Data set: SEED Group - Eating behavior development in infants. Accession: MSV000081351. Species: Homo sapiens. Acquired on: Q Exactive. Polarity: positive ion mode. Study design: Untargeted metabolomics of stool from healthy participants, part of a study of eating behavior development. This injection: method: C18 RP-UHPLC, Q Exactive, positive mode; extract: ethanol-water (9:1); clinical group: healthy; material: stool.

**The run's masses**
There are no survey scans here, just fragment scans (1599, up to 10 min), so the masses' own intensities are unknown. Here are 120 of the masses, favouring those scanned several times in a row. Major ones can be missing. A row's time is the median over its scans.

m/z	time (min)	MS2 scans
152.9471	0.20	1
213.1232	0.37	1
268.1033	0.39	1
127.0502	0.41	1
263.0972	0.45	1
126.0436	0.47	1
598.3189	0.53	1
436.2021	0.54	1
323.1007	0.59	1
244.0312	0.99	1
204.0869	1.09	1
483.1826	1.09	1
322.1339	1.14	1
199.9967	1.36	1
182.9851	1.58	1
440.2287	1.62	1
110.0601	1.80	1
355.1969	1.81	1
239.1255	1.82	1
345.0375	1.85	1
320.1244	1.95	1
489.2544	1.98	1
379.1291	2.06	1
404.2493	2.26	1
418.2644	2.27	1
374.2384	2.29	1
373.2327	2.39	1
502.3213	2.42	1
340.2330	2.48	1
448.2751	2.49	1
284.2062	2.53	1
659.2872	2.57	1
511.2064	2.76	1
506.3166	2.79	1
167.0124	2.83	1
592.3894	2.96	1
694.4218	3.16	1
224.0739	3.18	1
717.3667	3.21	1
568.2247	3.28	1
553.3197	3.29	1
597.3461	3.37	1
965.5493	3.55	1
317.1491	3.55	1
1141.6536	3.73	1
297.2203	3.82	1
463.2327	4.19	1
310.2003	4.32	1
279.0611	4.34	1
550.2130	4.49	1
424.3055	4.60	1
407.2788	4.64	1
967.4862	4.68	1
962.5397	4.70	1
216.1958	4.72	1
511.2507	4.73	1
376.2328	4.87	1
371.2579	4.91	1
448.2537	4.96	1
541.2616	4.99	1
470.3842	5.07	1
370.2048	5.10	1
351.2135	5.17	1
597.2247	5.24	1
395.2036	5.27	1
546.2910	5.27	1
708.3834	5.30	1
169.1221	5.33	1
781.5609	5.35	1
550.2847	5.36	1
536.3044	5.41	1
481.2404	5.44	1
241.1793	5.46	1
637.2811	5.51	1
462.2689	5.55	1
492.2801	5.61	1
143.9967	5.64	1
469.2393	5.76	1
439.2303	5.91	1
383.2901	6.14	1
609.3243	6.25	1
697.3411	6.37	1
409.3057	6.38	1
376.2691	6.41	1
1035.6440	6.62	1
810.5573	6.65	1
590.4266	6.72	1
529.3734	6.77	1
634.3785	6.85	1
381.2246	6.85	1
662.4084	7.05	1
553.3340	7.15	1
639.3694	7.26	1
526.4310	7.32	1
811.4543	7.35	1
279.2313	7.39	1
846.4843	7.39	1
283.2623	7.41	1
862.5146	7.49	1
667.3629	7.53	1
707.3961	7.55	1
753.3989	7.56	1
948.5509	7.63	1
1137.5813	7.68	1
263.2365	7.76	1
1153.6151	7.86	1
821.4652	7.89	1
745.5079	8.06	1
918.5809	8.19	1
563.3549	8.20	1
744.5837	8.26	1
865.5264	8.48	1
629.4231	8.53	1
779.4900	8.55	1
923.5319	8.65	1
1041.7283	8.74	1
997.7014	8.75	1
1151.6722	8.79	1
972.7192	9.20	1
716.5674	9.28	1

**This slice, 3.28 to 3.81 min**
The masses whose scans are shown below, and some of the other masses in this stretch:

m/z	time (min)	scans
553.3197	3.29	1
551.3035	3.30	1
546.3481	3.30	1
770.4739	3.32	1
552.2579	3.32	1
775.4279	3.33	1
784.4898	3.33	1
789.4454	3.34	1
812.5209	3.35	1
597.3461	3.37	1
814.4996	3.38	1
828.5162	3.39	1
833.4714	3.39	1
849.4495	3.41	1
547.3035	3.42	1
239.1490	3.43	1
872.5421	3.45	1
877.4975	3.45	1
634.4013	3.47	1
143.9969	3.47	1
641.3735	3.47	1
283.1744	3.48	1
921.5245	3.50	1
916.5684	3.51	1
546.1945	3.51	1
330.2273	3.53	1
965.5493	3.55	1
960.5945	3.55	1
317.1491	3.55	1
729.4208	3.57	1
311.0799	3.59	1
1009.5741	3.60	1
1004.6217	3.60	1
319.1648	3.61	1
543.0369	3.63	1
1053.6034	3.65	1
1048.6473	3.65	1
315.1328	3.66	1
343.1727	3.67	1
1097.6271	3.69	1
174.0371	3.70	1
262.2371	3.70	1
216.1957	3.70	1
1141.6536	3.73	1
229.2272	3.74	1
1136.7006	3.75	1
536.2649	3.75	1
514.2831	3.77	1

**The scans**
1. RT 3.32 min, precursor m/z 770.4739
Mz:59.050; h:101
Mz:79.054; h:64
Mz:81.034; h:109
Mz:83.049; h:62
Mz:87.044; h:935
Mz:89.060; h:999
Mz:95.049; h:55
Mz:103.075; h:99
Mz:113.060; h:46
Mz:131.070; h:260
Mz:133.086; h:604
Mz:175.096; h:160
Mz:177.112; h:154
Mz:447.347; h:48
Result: Best ion formula, uncertain: C33H72NO18+. Estimated probability 0.62.
Peak assignments:
- 59.050 = C3H7O+
- 79.054 = C6H7+
- 81.034 = C5H5O+
- 83.049 = C5H7O+
- 87.044 = C4H7O2+
- 89.060 = C4H9O2+
- 95.049 = C6H7O+
- 103.075 = C5H11O2+
- 113.060 = C6H9O2+
- 131.070 = C6H11O3+
- 175.096 = C8H15O4+
- 177.112 = C8H17O4+

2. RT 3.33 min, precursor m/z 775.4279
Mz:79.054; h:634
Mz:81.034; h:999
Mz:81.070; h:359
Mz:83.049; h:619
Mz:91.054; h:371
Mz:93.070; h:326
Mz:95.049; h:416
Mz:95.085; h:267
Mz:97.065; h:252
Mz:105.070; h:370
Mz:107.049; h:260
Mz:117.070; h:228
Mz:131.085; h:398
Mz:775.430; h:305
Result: By mass alone: 131.085 C10H11+, 117.070 C9H9+, 107.049 C7H7O+, 105.070 C8H9+, 97.065 C6H9O+, 95.085 C7H11+, 95.049 C6H7O+, 93.070 C7H9+, 91.054 C7H7+, 83.049 C5H7O+, 81.070 C6H9+, 81.034 C5H5O+, 79.054 C6H7+. Possible markers: 91.054 (benzyl or tropylium). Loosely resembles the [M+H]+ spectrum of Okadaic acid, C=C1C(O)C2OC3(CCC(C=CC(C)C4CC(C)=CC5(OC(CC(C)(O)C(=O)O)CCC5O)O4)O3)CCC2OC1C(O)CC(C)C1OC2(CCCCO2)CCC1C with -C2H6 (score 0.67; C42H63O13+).

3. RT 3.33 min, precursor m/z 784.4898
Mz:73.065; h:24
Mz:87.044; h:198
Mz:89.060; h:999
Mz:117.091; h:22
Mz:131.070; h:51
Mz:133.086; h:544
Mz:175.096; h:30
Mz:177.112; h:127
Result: Likely HO-PEG17-OH, OCCOCCOCCOCCOCCOCCOCCOCCOCCOCCOCCOCCOCCOCCOCCOCCOCCO (C34H70O18, [M+NH4]+). Estimated probability 0.87.
Chance of each structure for C34H70O18 [M+NH4]+:
- 0.87 HO-PEG17-OH, OCCOCCOCCOCCOCCOCCOCCOCCOCCOCCOCCOCCOCCOCCOCCOCCOCCO
- 0.13 not listed
Peak assignments:
- 87.044 = C4H7O2+
- 89.060 = C4H9O2+
- 131.070 = C6H11O3+
- 177.112 = C8H17O4+

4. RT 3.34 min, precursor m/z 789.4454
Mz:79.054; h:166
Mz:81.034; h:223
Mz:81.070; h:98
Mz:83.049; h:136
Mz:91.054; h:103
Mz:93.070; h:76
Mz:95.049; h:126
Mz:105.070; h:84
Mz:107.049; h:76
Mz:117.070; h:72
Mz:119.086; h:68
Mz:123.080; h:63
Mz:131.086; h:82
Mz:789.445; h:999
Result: Appears at about the same time as scan 3, and together they fit one molecule, C34H70O18, as [M+NH4]+ there and [M+Na]+ here. Likely HO-PEG17-OH, OCCOCCOCCOCCOCCOCCOCCOCCOCCOCCOCCOCCOCCOCCOCCOCCOCCO (C34H70O18, [M+Na]+). Estimated probability 0.74. Class: Organooxygen compounds. Another ion of the same compound would help confirm this.
Peak assignments:
- 79.054 = C6H7+
- 81.034 = C5H5O+
- 81.070 = C6H9+
- 83.049 = C5H7O+
- 91.054 = C7H7+
- 93.070 = C7H9+
- 95.049 = C6H7O+
- 105.070 = C8H9+
- 107.049 = C7H7O+
- 117.070 = C9H9+
- 119.086 = C9H11+
- 123.080 = C8H11O+
- 131.086 = C10H11+
- 789.445 = C34H70NaO18+ (precursor)

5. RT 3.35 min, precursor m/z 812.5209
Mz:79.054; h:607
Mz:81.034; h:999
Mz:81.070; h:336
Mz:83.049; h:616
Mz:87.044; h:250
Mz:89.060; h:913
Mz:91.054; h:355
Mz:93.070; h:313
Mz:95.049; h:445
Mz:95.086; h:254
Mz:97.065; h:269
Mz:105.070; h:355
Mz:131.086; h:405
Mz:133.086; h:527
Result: Likely formula C36H74O18 ([M+NH4]+, ion C36H78NO18+). Estimated probability 0.85. Class: Organooxygen compounds. A better scan would help confirm this.
Chance of each structure for C36H74O18 [M+NH4]+:
- 0.29 CCC(COCCOCCOCCOCCOCCO)(COCCOCCOCCOCCOCCO)COCCOCCOCCOCCOCCO
- 0.04 CCC(COCCOCCOCCOCCO)(COCCOCCOCCOCCO)COCCOCCOCCOCCOCCOCCOCCO (in silico)
- 0.03 CCC(CO)(COCCOCCOCCOCCOCCOCCOCCO)COCCOCCOCCOCCOCCOCCOCCOCCO (in silico)
- 0.64 not listed
Peak assignments:
- 79.054 = C6H7+
- 81.034 = C5H5O+
- 81.070 = C6H9+
- 83.049 = C5H7O+
- 87.044 = C4H7O2+
- 89.060 = C4H9O2+
- 91.054 = C7H7+
- 93.070 = C7H9+
- 95.049 = C6H7O+
- 95.086 = C7H11+
- 97.065 = C6H9O+
- 105.070 = C8H9+
- 131.086 = C10H11+

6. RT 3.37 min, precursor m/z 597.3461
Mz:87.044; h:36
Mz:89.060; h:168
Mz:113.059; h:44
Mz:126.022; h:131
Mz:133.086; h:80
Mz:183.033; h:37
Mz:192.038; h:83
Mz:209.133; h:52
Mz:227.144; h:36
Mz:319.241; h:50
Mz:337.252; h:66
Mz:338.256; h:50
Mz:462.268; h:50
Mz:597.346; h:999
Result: By mass alone: 89.060 C4H9O2+, 87.044 C4H7O2+. Possible markers: 89.060 (polyethylene glycol unit).

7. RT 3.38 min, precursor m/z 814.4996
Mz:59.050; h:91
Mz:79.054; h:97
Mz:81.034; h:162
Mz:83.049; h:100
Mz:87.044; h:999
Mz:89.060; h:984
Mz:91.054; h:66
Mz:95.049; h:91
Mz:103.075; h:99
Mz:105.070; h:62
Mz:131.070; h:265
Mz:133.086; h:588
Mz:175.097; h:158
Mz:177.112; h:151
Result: Likely formula C35H72O19 ([M+NH4]+, ion C35H76NO19+). A better scan would help confirm this. Estimated probability 0.84.
Chance of each structure for C35H72O19 [M+NH4]+:
- 0.06 OCCOCCOCCOCCOCCOCCOCCOCCOCCOCCOCCOCCOCCOCCOCCOCCOCC(O)CO (in silico)
- 0.04 OCCOCCOCCOCCOCC(COCCOCCOCCO)(COCCOCCOCCOCCO)COCCOCCOCCOCCO
- 0.90 not listed
Peak assignments:
- 59.050 = C3H7O+
- 79.054 = C6H7+
- 81.034 = C5H5O+
- 83.049 = C5H7O+
- 87.044 = C4H7O2+
- 89.060 = C4H9O2+
- 91.054 = C7H7+
- 95.049 = C6H7O+
- 103.075 = C5H11O2+
- 105.070 = C8H9+
- 131.070 = C6H11O3+
- 175.097 = C8H15O4+
- 177.112 = C8H17O4+

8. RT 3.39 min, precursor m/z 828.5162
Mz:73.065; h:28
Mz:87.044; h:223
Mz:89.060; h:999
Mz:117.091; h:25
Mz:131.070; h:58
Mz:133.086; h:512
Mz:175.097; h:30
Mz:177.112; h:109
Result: Likely OCCOCCOCCOCCOCCOCCOCCOCCOCCOCCOCCOCCOCCOCCOCCOCCOCCOCCO (C36H74O19, [M+NH4]+). Estimated probability 0.70. Class: Organooxygen compounds.
Chance of each structure for C36H74O19 [M+NH4]+:
- 0.70 OCCOCCOCCOCCOCCOCCOCCOCCOCCOCCOCCOCCOCCOCCOCCOCCOCCOCCO
- 0.30 not listed
Peak assignments:
- 87.044 = C4H7O2+
- 89.060 = C4H9O2+
- 131.070 = C6H11O3+
- 177.112 = C8H17O4+

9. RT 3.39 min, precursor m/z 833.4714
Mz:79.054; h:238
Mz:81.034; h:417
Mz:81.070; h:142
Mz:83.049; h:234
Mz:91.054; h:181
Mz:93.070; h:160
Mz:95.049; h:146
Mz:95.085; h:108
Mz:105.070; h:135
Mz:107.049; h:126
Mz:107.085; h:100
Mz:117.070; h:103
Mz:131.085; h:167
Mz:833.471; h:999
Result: Appears at about the same time as scan 8, and the two masses fit one molecule, C36H74O19, as [M+NH4]+ there and [M+Na]+ here. [M+Na]+ of C36H74O19; best candidate, uncertain: OCCOCCOCCOCCOCCOCCOCCOCCOCCOCCOCCOCCOCCOCCOCCOCCOCCOCCO. Estimated probability 0.64. Class: Organooxygen compounds. Another ion of the same compound would help confirm this.
Peak assignments:
- 79.054 = C6H7+
- 81.034 = C5H5O+
- 81.070 = C6H9+
- 83.049 = C5H7O+
- 91.054 = C7H7+
- 93.070 = C7H9+
- 95.049 = C6H7O+
- 95.085 = C7H11+
- 105.070 = C8H9+
- 107.049 = C7H7O+
- 107.085 = C8H11+
- 117.070 = C9H9+
- 131.085 = C10H11+
- 833.471 = C36H74NaO19+ (precursor)

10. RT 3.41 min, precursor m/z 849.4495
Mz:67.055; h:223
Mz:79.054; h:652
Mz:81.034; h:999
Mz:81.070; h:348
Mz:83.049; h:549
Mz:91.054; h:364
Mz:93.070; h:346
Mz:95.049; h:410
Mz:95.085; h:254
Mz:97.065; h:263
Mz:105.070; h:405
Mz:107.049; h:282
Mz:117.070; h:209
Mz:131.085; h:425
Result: By mass alone: 131.085 C10H11+, 117.070 C9H9+, 107.049 C7H7O+, 105.070 C8H9+, 97.065 C6H9O+, 95.085 C7H11+, 95.049 C6H7O+, 93.070 C7H9+, 91.054 C7H7+, 83.049 C5H7O+, 81.070 C6H9+, 81.034 C5H5O+, 79.054 C6H7+, 67.055 C5H7+. Possible markers: 91.054 (benzyl or tropylium).

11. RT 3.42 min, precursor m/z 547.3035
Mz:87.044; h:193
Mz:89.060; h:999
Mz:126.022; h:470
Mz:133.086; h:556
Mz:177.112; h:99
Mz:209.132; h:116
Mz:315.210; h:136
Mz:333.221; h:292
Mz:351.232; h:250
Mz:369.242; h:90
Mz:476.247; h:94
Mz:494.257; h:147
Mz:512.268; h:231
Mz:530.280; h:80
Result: Likely formula C26H43NO8S ([M+NH4]+, ion C26H47N2O8S+). Estimated probability 0.97. Class: Steroids and steroid derivatives.
Chance of each structure for C26H43NO8S [M+NH4]+:
- 0.22 CC(C=CC(=O)NCCS(=O)(=O)O)C1CCC2C3C(O)C(O)C4CC(O)CCC4(C)C3CC(O)C12C
- 0.78 not listed
Peak assignments:
- 87.044 = C4H7O2+
- 89.060 = C4H9O2+
- 126.022 = C2H8NO3S+
- 177.112 = C8H17O4+
- 315.210 = C16H31N2O2S+
- 476.247 = C26H38NO5S+
- 494.257 = C26H40NO6S+ (loss of 2 H2O + NH3)
- 512.268 = C26H42NO7S+ (loss of H2O + NH3)
- 530.280 = C26H44NO8S+ (loss of NH3)

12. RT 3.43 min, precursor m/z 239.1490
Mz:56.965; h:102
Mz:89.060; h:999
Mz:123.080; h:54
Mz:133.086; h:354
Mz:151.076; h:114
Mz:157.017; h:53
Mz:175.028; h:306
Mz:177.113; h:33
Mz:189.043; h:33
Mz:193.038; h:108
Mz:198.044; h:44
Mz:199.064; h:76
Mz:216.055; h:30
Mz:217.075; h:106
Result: [M+H]+ of C10H22O6; a weak lead is pentaethylene glycol, OCCOCCOCCOCCOCCO or something close to it. Estimated probability 0.58.
Chance of each structure for C10H22O6 [M+H]+:
- 0.45 pentaethylene glycol, OCCOCCOCCOCCOCCO
- 0.03 2-[2-[1-[2-(2-hydroxyethoxy)ethoxy]ethoxy]ethoxy]ethanol, CC(OCCOCCO)OCCOCCO
- 0.52 not listed
Peak assignments:
- 89.060 = C4H9O2+
- 123.080 = C8H11O+
- 151.076 = C9H11O2+

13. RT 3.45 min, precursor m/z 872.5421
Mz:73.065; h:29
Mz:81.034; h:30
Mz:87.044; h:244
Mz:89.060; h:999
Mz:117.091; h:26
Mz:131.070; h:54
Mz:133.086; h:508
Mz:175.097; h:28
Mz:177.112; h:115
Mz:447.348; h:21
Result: Likely OCCOCCOCCOCCOCCOCCOCCOCCOCCOCCOCCOCCOCCOCCOCCOCCOCCOCCOCCO (C38H78O20, [M+NH4]+). Estimated probability 0.73. Class: Organooxygen compounds.
Chance of each structure for C38H78O20 [M+NH4]+:
- 0.73 OCCOCCOCCOCCOCCOCCOCCOCCOCCOCCOCCOCCOCCOCCOCCOCCOCCOCCOCCO
- 0.27 not listed
Peak assignments:
- 87.044 = C4H7O2+
- 89.060 = C4H9O2+
- 131.070 = C6H11O3+
- 177.112 = C8H17O4+

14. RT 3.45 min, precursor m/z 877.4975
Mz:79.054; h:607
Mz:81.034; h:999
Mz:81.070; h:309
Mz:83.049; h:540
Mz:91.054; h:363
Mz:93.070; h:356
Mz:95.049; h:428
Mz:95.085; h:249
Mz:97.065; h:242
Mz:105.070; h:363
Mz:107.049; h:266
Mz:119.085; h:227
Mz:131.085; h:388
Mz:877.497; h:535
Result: Appears at about the same time as scan 13, and together they fit one molecule, C38H78O20, as [M+NH4]+ there and [M+Na]+ here. Going by this scan only: Best ion formula, uncertain: C40H77O20+. Another ion of the same compound would help confirm this. Estimated probability 0.68.
Peak assignments:
- 79.054 = C6H7+
- 81.034 = C5H5O+
- 81.070 = C6H9+
- 83.049 = C5H7O+
- 91.054 = C7H7+
- 93.070 = C7H9+
- 95.049 = C6H7O+
- 95.085 = C7H11+
- 97.065 = C6H9O+
- 105.070 = C8H9+
- 107.049 = C7H7O+
- 119.085 = C9H11+
- 131.085 = C10H11+
- 877.497 = C40H77O20+ (precursor)

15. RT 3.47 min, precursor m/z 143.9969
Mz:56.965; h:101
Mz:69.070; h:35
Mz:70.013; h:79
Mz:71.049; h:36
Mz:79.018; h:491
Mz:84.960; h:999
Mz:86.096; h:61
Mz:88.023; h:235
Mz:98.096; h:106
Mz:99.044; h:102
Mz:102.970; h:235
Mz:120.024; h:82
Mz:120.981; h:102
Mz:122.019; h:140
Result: Reads as inorganic or metal-containing ion. A better scan would help confirm this. Estimated probability 0.78.

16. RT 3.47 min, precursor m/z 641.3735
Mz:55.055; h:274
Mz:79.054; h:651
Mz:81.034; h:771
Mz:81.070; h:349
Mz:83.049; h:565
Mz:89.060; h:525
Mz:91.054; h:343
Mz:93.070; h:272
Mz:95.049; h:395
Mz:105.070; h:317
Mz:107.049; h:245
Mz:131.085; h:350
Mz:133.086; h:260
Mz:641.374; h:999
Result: Best ion formula, uncertain: C30H57O14+. Another ion of the same compound would help confirm this. Estimated probability 0.57.
Peak assignments:
- 55.055 = C4H7+
- 79.054 = C6H7+
- 81.034 = C5H5O+
- 81.070 = C6H9+
- 83.049 = C5H7O+
- 89.060 = C4H9O2+
- 91.054 = C7H7+
- 93.070 = C7H9+
- 95.049 = C6H7O+
- 105.070 = C8H9+
- 107.049 = C7H7O+
- 131.085 = C10H11+
- 641.374 = C30H57O14+ (precursor)

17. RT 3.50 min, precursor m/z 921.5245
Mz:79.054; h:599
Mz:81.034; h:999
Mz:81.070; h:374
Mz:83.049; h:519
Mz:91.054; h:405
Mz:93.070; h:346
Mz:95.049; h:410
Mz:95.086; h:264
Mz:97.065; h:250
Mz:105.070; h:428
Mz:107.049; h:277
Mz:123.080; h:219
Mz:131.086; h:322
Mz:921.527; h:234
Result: [M+Na]+ of C40H82O21; best candidate, uncertain: OCCOCCOCCOCCOCCOCCOCCOCCOCCOCCOCCOCCOCCOCCOCCOCCOCCOCCOCCOCCO. A better scan would help confirm this. Estimated probability 0.60.
Chance of each structure for C40H82O21 [M+Na]+:
- 0.60 OCCOCCOCCOCCOCCOCCOCCOCCOCCOCCOCCOCCOCCOCCOCCOCCOCCOCCOCCOCCO
- 0.40 not listed
Peak assignments:
- 79.054 = C6H7+
- 81.034 = C5H5O+
- 81.070 = C6H9+
- 83.049 = C5H7O+
- 91.054 = C7H7+
- 93.070 = C7H9+
- 95.049 = C6H7O+
- 95.086 = C7H11+
- 97.065 = C6H9O+
- 105.070 = C8H9+
- 107.049 = C7H7O+
- 123.080 = C8H11O+
- 131.086 = C10H11+
- 921.527 = C40H82NaO21+ (precursor)

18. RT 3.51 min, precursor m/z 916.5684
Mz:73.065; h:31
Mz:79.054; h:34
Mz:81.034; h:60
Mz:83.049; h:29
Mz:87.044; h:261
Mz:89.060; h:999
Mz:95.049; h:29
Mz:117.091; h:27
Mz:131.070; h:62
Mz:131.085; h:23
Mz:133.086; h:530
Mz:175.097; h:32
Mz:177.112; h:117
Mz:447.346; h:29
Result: Elutes with scan 17, and the two masses fit one molecule, C40H82O21, as [M+Na]+ there and [M+NH4]+ here. Likely OCCOCCOCCOCCOCCOCCOCCOCCOCCOCCOCCOCCOCCOCCOCCOCCOCCOCCOCCOCCO (C40H82O21, [M+NH4]+). A better scan would help confirm this. Estimated probability 0.72.
Chance of each structure for C40H82O21 [M+NH4]+:
- 0.72 OCCOCCOCCOCCOCCOCCOCCOCCOCCOCCOCCOCCOCCOCCOCCOCCOCCOCCOCCOCCO
- 0.28 not listed
Peak assignments:
- 81.034 = C5H5O+
- 87.044 = C4H7O2+
- 89.060 = C4H9O2+
- 131.070 = C6H11O3+
- 177.112 = C8H17O4+

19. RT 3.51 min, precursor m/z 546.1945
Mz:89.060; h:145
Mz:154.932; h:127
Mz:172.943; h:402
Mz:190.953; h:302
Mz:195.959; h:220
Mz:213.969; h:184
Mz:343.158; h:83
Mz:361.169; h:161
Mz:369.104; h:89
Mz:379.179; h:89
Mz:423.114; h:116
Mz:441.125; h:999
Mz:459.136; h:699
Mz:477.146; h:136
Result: By mass alone: 89.060 C4H9O2+.

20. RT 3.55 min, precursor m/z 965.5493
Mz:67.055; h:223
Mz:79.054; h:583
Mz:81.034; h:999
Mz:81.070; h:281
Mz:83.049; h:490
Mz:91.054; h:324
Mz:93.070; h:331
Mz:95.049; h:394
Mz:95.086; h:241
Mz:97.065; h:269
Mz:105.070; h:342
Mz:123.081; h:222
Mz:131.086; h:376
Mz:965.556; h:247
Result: Likely formula C22H42O11 ([2M+H]+, ion C44H85O22+). Another ion of the same compound would help confirm this. Estimated probability 0.73.
Peak assignments:
- 67.055 = C5H7+
- 79.054 = C6H7+
- 81.034 = C5H5O+
- 81.070 = C6H9+
- 83.049 = C5H7O+
- 91.054 = C7H7+
- 93.070 = C7H9+
- 95.049 = C6H7O+
- 95.086 = C7H11+
- 97.065 = C6H9O+
- 105.070 = C8H9+
- 123.081 = C8H11O+
- 131.086 = C10H11+
- 965.556 = C44H85O22+ (precursor)

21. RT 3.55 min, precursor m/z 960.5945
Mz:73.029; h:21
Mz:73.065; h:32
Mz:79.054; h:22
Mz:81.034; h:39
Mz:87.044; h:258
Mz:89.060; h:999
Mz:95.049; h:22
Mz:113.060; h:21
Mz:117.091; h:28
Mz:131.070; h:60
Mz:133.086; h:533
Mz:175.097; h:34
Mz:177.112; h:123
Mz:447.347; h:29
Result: Likely OCCOCCOCCOCCOCCOCCOCCOCCOCCOCCOCCOCCOCCOCCOCCOCCOCCOCCOCCOCCOCCO (C42H86O22, [M+NH4]+). A better scan would help confirm this. Estimated probability 0.72.
Chance of each structure for C42H86O22 [M+NH4]+:
- 0.72 OCCOCCOCCOCCOCCOCCOCCOCCOCCOCCOCCOCCOCCOCCOCCOCCOCCOCCOCCOCCOCCO
- 0.28 not listed
Peak assignments:
- 87.044 = C4H7O2+
- 89.060 = C4H9O2+
- 131.070 = C6H11O3+
- 177.112 = C8H17O4+

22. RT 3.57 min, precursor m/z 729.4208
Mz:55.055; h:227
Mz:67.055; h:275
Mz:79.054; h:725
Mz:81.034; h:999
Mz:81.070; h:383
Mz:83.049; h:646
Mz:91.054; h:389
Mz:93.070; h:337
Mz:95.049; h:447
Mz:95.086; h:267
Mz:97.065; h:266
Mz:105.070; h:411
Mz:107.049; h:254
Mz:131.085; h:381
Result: Formula candidates: C41H61O11+ 0.66. If right, neutral C41H60O11, [M+H]+. If C41H61O11+: fragments: 131.085 C10H11+, 107.049 C7H7O+, 105.070 C8H9+, 97.065 C6H9O+, 95.086 C7H11+, 95.049 C6H7O+, 93.070 C7H9+, 91.054 C7H7+, 83.049 C5H7O+, 81.070 C6H9+, 81.034 C5H5O+, 79.054 C6H7+, 67.055 C5H7+, 55.055 C4H7+.

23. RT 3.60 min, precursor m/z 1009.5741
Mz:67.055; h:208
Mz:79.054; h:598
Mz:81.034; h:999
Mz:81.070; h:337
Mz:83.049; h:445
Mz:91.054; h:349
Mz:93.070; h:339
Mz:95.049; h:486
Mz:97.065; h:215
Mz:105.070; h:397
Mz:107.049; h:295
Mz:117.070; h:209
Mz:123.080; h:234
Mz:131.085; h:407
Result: Likely OCCOCCOCCOCCOCCOCCOCCOCCOCCOCCOCCOCCOCCOCCOCCOCCOCCOCCOCCOCCOCCOCCO (C44H90O23, [M+Na]+). Estimated probability 0.70. Class: Organooxygen compounds. Another ion of the same compound would help confirm this.
Peak assignments:
- 67.055 = C5H7+
- 79.054 = C6H7+
- 81.034 = C5H5O+
- 81.070 = C6H9+
- 83.049 = C5H7O+
- 91.054 = C7H7+
- 93.070 = C7H9+
- 95.049 = C6H7O+
- 97.065 = C6H9O+
- 105.070 = C8H9+
- 107.049 = C7H7O+
- 117.070 = C9H9+
- 123.080 = C8H11O+
- 131.085 = C10H11+

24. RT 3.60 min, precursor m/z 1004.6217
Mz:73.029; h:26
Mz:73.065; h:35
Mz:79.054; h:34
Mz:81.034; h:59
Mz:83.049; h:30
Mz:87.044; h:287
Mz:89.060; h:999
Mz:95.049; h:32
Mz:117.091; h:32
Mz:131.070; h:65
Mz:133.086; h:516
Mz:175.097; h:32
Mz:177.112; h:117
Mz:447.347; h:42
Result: Appears at about the same time as scan 23, and the two masses fit one molecule, C44H90O23, as [M+Na]+ there and [M+NH4]+ here. Likely OCCOCCOCCOCCOCCOCCOCCOCCOCCOCCOCCOCCOCCOCCOCCOCCOCCOCCOCCOCCOCCOCCO (C44H90O23, [M+NH4]+). Estimated probability 0.74. Class: Organooxygen compounds.
Chance of each structure for C44H90O23 [M+NH4]+:
- 0.74 OCCOCCOCCOCCOCCOCCOCCOCCOCCOCCOCCOCCOCCOCCOCCOCCOCCOCCOCCOCCOCCOCCO
- 0.26 not listed
Peak assignments:
- 81.034 = C5H5O+
- 87.044 = C4H7O2+
- 89.060 = C4H9O2+
- 131.070 = C6H11O3+
- 177.112 = C8H17O4+
- 447.347 = C28H47O4+

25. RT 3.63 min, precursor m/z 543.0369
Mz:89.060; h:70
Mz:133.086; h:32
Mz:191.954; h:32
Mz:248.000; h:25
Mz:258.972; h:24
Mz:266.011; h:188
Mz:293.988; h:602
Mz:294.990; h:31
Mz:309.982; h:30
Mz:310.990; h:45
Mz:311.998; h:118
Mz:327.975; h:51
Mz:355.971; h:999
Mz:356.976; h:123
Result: Reads as inorganic or metal-containing ion. Estimated probability 0.80.

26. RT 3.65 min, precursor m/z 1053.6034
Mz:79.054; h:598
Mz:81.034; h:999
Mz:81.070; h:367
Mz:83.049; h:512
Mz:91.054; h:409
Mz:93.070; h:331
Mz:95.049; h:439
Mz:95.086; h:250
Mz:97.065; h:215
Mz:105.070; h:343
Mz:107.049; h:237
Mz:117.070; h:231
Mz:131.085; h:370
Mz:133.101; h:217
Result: [M+Na]+ of C46H94O24; best candidate, uncertain: OCCOCCOCCOCCOCCOCCOCCOCCOCCOCCOCCOCCOCCOCCOCCOCCOCCOCCOCCOCCOCCOCCOCCO. Another ion of the same compound would help confirm this. Estimated probability 0.58.
Peak assignments:
- 79.054 = C6H7+
- 81.034 = C5H5O+
- 81.070 = C6H9+
- 83.049 = C5H7O+
- 91.054 = C7H7+
- 93.070 = C7H9+
- 95.049 = C6H7O+
- 95.086 = C7H11+
- 97.065 = C6H9O+
- 105.070 = C8H9+
- 107.049 = C7H7O+
- 117.070 = C9H9+
- 131.085 = C10H11+

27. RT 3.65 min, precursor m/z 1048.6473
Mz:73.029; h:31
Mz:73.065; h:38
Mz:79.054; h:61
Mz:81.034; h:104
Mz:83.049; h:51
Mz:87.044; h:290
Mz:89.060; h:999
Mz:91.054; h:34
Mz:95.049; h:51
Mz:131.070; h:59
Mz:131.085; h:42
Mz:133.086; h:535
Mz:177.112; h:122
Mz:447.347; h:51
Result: Elutes with scan 26, and together they fit one molecule, C46H94O24, as [M+Na]+ there and [M+NH4]+ here. [M+NH4]+ of C46H94O24; best candidate, uncertain: OCCOCCOCCOCCOCCOCCOCCOCCOCCOCCOCCOCCOCCOCCOCCOCCOCCOCCOCCOCCOCCOCCOCCO. A better scan would help confirm this. Estimated probability 0.61.
Chance of each structure for C46H94O24 [M+NH4]+:
- 0.61 OCCOCCOCCOCCOCCOCCOCCOCCOCCOCCOCCOCCOCCOCCOCCOCCOCCOCCOCCOCCOCCOCCOCCO
- 0.39 not listed
Peak assignments:
- 79.054 = C6H7+
- 81.034 = C5H5O+
- 83.049 = C5H7O+
- 87.044 = C4H7O2+
- 89.060 = C4H9O2+
- 95.049 = C6H7O+
- 131.070 = C6H11O3+
- 131.085 = C10H11+
- 177.112 = C8H17O4+
- 447.347 = C28H47O4+

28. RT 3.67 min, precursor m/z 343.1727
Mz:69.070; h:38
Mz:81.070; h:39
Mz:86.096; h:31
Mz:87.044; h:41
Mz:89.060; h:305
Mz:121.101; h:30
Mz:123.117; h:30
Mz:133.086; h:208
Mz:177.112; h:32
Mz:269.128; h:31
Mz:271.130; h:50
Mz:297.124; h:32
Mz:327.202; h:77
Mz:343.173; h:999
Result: By mass alone: 123.117 C9H15+, 89.060 C4H9O2+, 87.044 C4H7O2+, 86.096 C5H12N+, 81.070 C6H9+, 69.070 C5H9+. Possible markers: 89.060 (polyethylene glycol unit).

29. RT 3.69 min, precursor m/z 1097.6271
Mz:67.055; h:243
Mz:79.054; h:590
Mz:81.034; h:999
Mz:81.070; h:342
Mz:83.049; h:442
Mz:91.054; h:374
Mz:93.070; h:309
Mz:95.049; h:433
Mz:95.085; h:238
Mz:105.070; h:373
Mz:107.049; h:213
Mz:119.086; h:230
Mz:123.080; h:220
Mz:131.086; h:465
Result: [M+Na]+ of C48H98O25; best candidate, uncertain: OCCOCCOCCOCCOCCOCCOCCOCCOCCOCCOCCOCCOCCOCCOCCOCCOCCOCCOCCOCCOCCOCCOCCOCCO. Another ion of the same compound would help confirm this. Estimated probability 0.63.
Peak assignments:
- 67.055 = C5H7+
- 79.054 = C6H7+
- 81.034 = C5H5O+
- 81.070 = C6H9+
- 83.049 = C5H7O+
- 91.054 = C7H7+
- 93.070 = C7H9+
- 95.049 = C6H7O+
- 95.085 = C7H11+
- 105.070 = C8H9+
- 107.049 = C7H7O+
- 119.086 = C9H11+
- 123.080 = C8H11O+
- 131.086 = C10H11+

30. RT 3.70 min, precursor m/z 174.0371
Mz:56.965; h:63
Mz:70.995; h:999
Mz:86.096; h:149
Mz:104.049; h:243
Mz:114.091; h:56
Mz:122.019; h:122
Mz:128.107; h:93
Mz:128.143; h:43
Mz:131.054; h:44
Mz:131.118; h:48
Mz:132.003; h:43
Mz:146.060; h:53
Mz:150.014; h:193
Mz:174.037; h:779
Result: Best ion formula, uncertain: C10H8NS+. Estimated probability 0.60.
Peak assignments:
- 70.995 = C3H3S+
- 104.049 = C7H6N+ (loss of C3H2S)
- 122.019 = C7H6S+•
- 174.037 = C10H8NS+ (precursor)

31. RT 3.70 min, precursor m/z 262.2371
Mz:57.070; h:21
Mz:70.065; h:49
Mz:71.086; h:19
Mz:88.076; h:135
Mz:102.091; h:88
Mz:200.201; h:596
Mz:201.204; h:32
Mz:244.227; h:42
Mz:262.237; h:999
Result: Likely 2-[2-(2-hydroxyethoxy)ethyl-octylamino]ethanol, CCCCCCCCN(CCO)CCOCCO (C14H31NO3, [M+H]+). Estimated probability 0.70. Class: Organonitrogen compounds.
Chance of each structure for C14H31NO3 [M+H]+:
- 0.70 2-[2-(2-hydroxyethoxy)ethyl-octylamino]ethanol, CCCCCCCCN(CCO)CCOCCO
- 0.30 not listed
Peak assignments:
- 70.065 = C4H8N+
- 88.076 = C4H10NO+
- 102.091 = C5H12NO+
- 200.201 = C12H26NO+ (loss of C2H6O2)
- 244.227 = C14H30NO2+ (loss of H2O)
- 262.237 = C14H32NO3+ (precursor)

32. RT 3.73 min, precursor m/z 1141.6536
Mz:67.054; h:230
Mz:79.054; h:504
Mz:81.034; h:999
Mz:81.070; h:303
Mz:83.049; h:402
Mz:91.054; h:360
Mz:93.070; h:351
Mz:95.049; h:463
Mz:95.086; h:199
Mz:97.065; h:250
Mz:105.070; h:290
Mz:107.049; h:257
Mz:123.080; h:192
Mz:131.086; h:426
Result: [M+Na]+ of C50H102O26; best candidate, uncertain: OCCOCCOCCOCCOCCOCCOCCOCCOCCOCCOCCOCCOCCOCCOCCOCCOCCOCCOCCOCCOCCOCCOCCOCCOCCO. Another ion of the same compound would help confirm this. Estimated probability 0.58.
Peak assignments:
- 67.054 = C5H7+
- 79.054 = C6H7+
- 81.034 = C5H5O+
- 81.070 = C6H9+
- 83.049 = C5H7O+
- 91.054 = C7H7+
- 93.070 = C7H9+
- 95.049 = C6H7O+
- 95.086 = C7H11+
- 97.065 = C6H9O+
- 105.070 = C8H9+
- 107.049 = C7H7O+
- 123.080 = C8H11O+
- 131.086 = C10H11+

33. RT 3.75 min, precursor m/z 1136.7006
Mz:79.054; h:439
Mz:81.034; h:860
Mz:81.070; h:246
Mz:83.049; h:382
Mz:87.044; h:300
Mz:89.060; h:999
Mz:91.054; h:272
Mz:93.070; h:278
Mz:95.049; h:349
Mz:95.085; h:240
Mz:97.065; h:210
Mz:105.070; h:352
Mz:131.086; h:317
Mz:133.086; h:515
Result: Elutes with scan 32, and together they fit one molecule, C50H102O26, as [M+Na]+ there and [M+NH4]+ here. [M+NH4]+ of C50H102O26; best candidate, uncertain: OCCOCCOCCOCCOCCOCCOCCOCCOCCOCCOCCOCCOCCOCCOCCOCCOCCOCCOCCOCCOCCOCCOCCOCCOCCO. A better scan would help confirm this. Estimated probability 0.61.
Chance of each structure for C50H102O26 [M+NH4]+:
- 0.61 OCCOCCOCCOCCOCCOCCOCCOCCOCCOCCOCCOCCOCCOCCOCCOCCOCCOCCOCCOCCOCCOCCOCCOCCOCCO
- 0.39 not listed
Peak assignments:
- 79.054 = C6H7+
- 81.034 = C5H5O+
- 81.070 = C6H9+
- 83.049 = C5H7O+
- 87.044 = C4H7O2+
- 89.060 = C4H9O2+
- 91.054 = C7H7+
- 93.070 = C7H9+
- 95.049 = C6H7O+
- 95.085 = C7H11+
- 97.065 = C6H9O+
- 105.070 = C8H9+
- 131.086 = C10H11+

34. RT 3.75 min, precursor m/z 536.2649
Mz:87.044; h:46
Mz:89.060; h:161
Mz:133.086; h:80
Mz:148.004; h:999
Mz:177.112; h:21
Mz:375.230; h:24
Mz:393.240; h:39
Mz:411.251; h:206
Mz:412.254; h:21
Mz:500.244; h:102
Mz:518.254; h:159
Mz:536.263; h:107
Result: [M+Na]+ of C26H43NO7S; probably CC(CCC(=O)NCCS(=O)(=O)O)C1CCC2C3C(O)CC4CC(=O)CCC4(C)C3CC(O)C12C or a near isomer. Estimated probability 0.77. Class: Steroids and steroid derivatives.
Chance of each structure for C26H43NO7S [M+Na]+:
- 0.28 CC(CCC(=O)NCCS(=O)(=O)O)C1CCC2C3C(O)CC4CC(=O)CCC4(C)C3CC(O)C12C
- 0.72 not listed
Peak assignments:
- 87.044 = C4H7O2+
- 411.251 = C24H36NaO4+
- 518.254 = C26H41NNaO6S+ (loss of H2O)
- 536.263 = C26H43NNaO7S+ (precursor)

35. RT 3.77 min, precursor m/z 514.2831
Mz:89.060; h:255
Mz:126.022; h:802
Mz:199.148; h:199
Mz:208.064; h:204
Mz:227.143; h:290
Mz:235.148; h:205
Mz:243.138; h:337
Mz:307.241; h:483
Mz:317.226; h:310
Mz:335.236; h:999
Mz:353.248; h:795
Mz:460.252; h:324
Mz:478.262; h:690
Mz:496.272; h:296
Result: Comes out with scan 34, and the two masses fit one molecule, C26H43NO7S, as [M+Na]+ there and [M+H]+ here. Without that clue: [M+H]+ of C26H43NO7S; best candidate, uncertain: 7-oxo-taurodeoxycholate, CC(CCC(=O)NCCS(=O)(=O)O)C1CCC2C3C(=O)CC4CC(O)CCC4(C)C3CC(O)C12C. Estimated probability 0.67. Class: Steroids and steroid derivatives.
Chance of each structure for C26H43NO7S [M+H]+:
- 0.67 7-oxo-taurodeoxycholate, CC(CCC(=O)NCCS(=O)(=O)O)C1CCC2C3C(=O)CC4CC(O)CCC4(C)C3CC(O)C12C
- 0.33 not listed
Peak assignments:
- 126.022 = C2H8NO3S+
- 199.148 = C15H19+
- 208.064 = C7H14NO4S+
- 227.143 = C16H19O+
- 235.148 = C18H19+
- 243.138 = C16H19O2+
- 307.241 = C23H31+
- 317.226 = C24H29+
- 335.236 = C24H31O+
- 353.248 = C24H33O2+
- 460.252 = C26H38NO4S+ (loss of 3 H2O)
- 478.262 = C26H40NO5S+ (loss of 2 H2O)
- 496.272 = C26H42NO6S+ (loss of H2O)

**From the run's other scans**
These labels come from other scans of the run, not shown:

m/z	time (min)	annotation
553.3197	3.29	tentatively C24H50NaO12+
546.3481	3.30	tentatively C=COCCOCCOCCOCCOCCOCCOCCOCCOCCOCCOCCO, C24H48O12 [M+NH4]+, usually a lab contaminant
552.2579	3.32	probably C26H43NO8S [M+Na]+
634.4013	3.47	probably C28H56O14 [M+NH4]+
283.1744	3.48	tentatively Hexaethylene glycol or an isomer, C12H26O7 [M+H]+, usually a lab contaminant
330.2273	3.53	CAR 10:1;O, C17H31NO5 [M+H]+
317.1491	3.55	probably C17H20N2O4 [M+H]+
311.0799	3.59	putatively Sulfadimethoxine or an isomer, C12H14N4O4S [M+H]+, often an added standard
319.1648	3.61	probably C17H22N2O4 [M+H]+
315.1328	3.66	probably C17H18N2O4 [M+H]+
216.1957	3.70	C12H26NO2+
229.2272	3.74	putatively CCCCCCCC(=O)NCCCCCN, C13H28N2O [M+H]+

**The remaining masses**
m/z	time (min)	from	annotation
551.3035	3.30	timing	probably [M+Na]+ of the molecule that gives 546.3481 (tentatively C=COCCOCCOCCOCCOCCOCCOCCOCCOCCOCCOCCO), usually a lab contaminant
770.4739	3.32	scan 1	tentatively C33H72NO18+
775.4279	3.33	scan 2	unlabelled
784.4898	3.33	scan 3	likely HO-PEG17-OH, C34H70O18 [M+NH4]+, usually a lab contaminant
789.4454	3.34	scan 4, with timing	probably [M+Na]+ of the molecule that gives 784.4898 (likely HO-PEG17-OH), usually a lab contaminant
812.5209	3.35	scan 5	probably C36H74O18 [M+NH4]+, in a PEG-type series, so probably a contaminant
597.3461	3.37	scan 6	unlabelled
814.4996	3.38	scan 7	probably C35H72O19 [M+NH4]+
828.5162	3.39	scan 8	likely OCCOCCOCCOCCOCCOCCOCCOCCOCCOCCOCCOCCOCCOCCOCCOCCOCCOCCO, C36H74O19 [M+NH4]+, usually a lab contaminant
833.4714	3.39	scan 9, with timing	probably [M+Na]+ of the molecule that gives 828.5162 (C36H74O19), usually a lab contaminant
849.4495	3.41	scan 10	unlabelled
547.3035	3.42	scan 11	probably C26H43NO8S [M+NH4]+
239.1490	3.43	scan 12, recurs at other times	tentatively pentaethylene glycol or an isomer, C10H22O6 [M+H]+, usually a lab contaminant (perhaps background, or a peak's tail)
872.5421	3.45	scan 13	likely OCCOCCOCCOCCOCCOCCOCCOCCOCCOCCOCCOCCOCCOCCOCCOCCOCCOCCOCCO, C38H78O20 [M+NH4]+, usually a lab contaminant
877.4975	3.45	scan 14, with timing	tentatively C40H77O20+, though it may just be [M+Na]+ of the molecule that gives 872.5421 (C38H78O20), usually a lab contaminant
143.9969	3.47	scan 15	probably an inorganic or metal-containing ion
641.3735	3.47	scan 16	tentatively C30H57O14+
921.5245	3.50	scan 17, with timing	probably [M+Na]+ of the molecule that gives 916.5684 (C40H82O21), usually a lab contaminant
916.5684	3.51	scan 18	likely OCCOCCOCCOCCOCCOCCOCCOCCOCCOCCOCCOCCOCCOCCOCCOCCOCCOCCOCCOCCO, C40H82O21 [M+NH4]+, usually a lab contaminant
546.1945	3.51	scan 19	unlabelled
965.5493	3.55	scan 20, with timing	probably C22H42O11 [2M+H]+, though it may just be [M+Na]+ of the molecule that gives 960.5945 (C42H86O22), usually a lab contaminant
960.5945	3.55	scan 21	likely OCCOCCOCCOCCOCCOCCOCCOCCOCCOCCOCCOCCOCCOCCOCCOCCOCCOCCOCCOCCOCCO, C42H86O22 [M+NH4]+, usually a lab contaminant
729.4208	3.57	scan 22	unlabelled
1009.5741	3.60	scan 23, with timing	probably [M+Na]+ of the molecule that gives 1004.6217 (C44H90O23), usually a lab contaminant
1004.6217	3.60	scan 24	likely OCCOCCOCCOCCOCCOCCOCCOCCOCCOCCOCCOCCOCCOCCOCCOCCOCCOCCOCCOCCOCCOCCO, C44H90O23 [M+NH4]+, usually a lab contaminant
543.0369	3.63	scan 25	probably an inorganic or metal-containing ion
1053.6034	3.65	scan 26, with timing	probably [M+Na]+ of the molecule that gives 1048.6473 (C46H94O24), usually a lab contaminant
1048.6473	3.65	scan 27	tentatively OCCOCCOCCOCCOCCOCCOCCOCCOCCOCCOCCOCCOCCOCCOCCOCCOCCOCCOCCOCCOCCOCCOCCO, C46H94O24 [M+NH4]+, usually a lab contaminant
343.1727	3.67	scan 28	unlabelled
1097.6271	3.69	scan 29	tentatively OCCOCCOCCOCCOCCOCCOCCOCCOCCOCCOCCOCCOCCOCCOCCOCCOCCOCCOCCOCCOCCOCCOCCOCCO, C48H98O25 [M+Na]+, usually a lab contaminant
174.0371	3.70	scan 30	tentatively C10H8NS+
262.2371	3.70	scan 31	likely 2-[2-(2-hydroxyethoxy)ethyl-octylamino]ethanol, C14H31NO3 [M+H]+, usually a lab contaminant
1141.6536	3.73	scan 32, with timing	probably [M+Na]+ of the molecule that gives 1136.7006 (C50H102O26), usually a lab contaminant
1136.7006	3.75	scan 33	tentatively OCCOCCOCCOCCOCCOCCOCCOCCOCCOCCOCCOCCOCCOCCOCCOCCOCCOCCOCCOCCOCCOCCOCCOCCOCCO, C50H102O26 [M+NH4]+, usually a lab contaminant
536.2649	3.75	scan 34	likely CC(CCC(=O)NCCS(=O)(=O)O)C1CCC2C3C(O)CC4CC(=O)CCC4(C)C3CC(O)C12C or an isomer, C26H43NO7S [M+Na]+
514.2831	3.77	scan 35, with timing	tentatively 7-oxo-taurodeoxycholate, C26H43NO7S [M+H]+, though it may just be [M+H]+ of the molecule that gives 536.2649 (C26H43NO7S)

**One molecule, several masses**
- At 3.30 min, 2 masses probably come from one molecule, tentatively C=COCCOCCOCCOCCOCCOCCOCCOCCOCCOCCOCCO (C24H48O12), usually a lab contaminant: 546.3481 [M+NH4]+ and 551.3035 [M+Na]+.
- At 3.33 min, 2 masses probably come from one molecule, likely HO-PEG17-OH (C34H70O18), usually a lab contaminant: 784.4898 [M+NH4]+ and 789.4454 [M+Na]+.
- At 3.39 min, 2 masses probably come from one molecule, likely OCCOCCOCCOCCOCCOCCOCCOCCOCCOCCOCCOCCOCCOCCOCCOCCOCCOCCO (C36H74O19), usually a lab contaminant: 828.5162 [M+NH4]+ and 833.4714 [M+Na]+.
- At 3.51 min, 2 masses probably come from one molecule, likely OCCOCCOCCOCCOCCOCCOCCOCCOCCOCCOCCOCCOCCOCCOCCOCCOCCOCCOCCOCCO (C40H82O21), usually a lab contaminant: 916.5684 [M+NH4]+ and 921.5245 [M+Na]+.
- At 3.60 min, 2 masses probably come from one molecule, likely OCCOCCOCCOCCOCCOCCOCCOCCOCCOCCOCCOCCOCCOCCOCCOCCOCCOCCOCCOCCOCCOCCO (C44H90O23), usually a lab contaminant: 1004.6217 [M+NH4]+ and 1009.5741 [M+Na]+.
- At 3.65 min, 2 masses probably come from one molecule, tentatively OCCOCCOCCOCCOCCOCCOCCOCCOCCOCCOCCOCCOCCOCCOCCOCCOCCOCCOCCOCCOCCOCCOCCO (C46H94O24), usually a lab contaminant: 1048.6473 [M+NH4]+ and 1053.6034 [M+Na]+.
- At 3.75 min, 2 masses probably come from one molecule, tentatively OCCOCCOCCOCCOCCOCCOCCOCCOCCOCCOCCOCCOCCOCCOCCOCCOCCOCCOCCOCCOCCOCCOCCOCCOCCO (C50H102O26), usually a lab contaminant: 1136.7006 [M+NH4]+ and 1141.6536 [M+Na]+.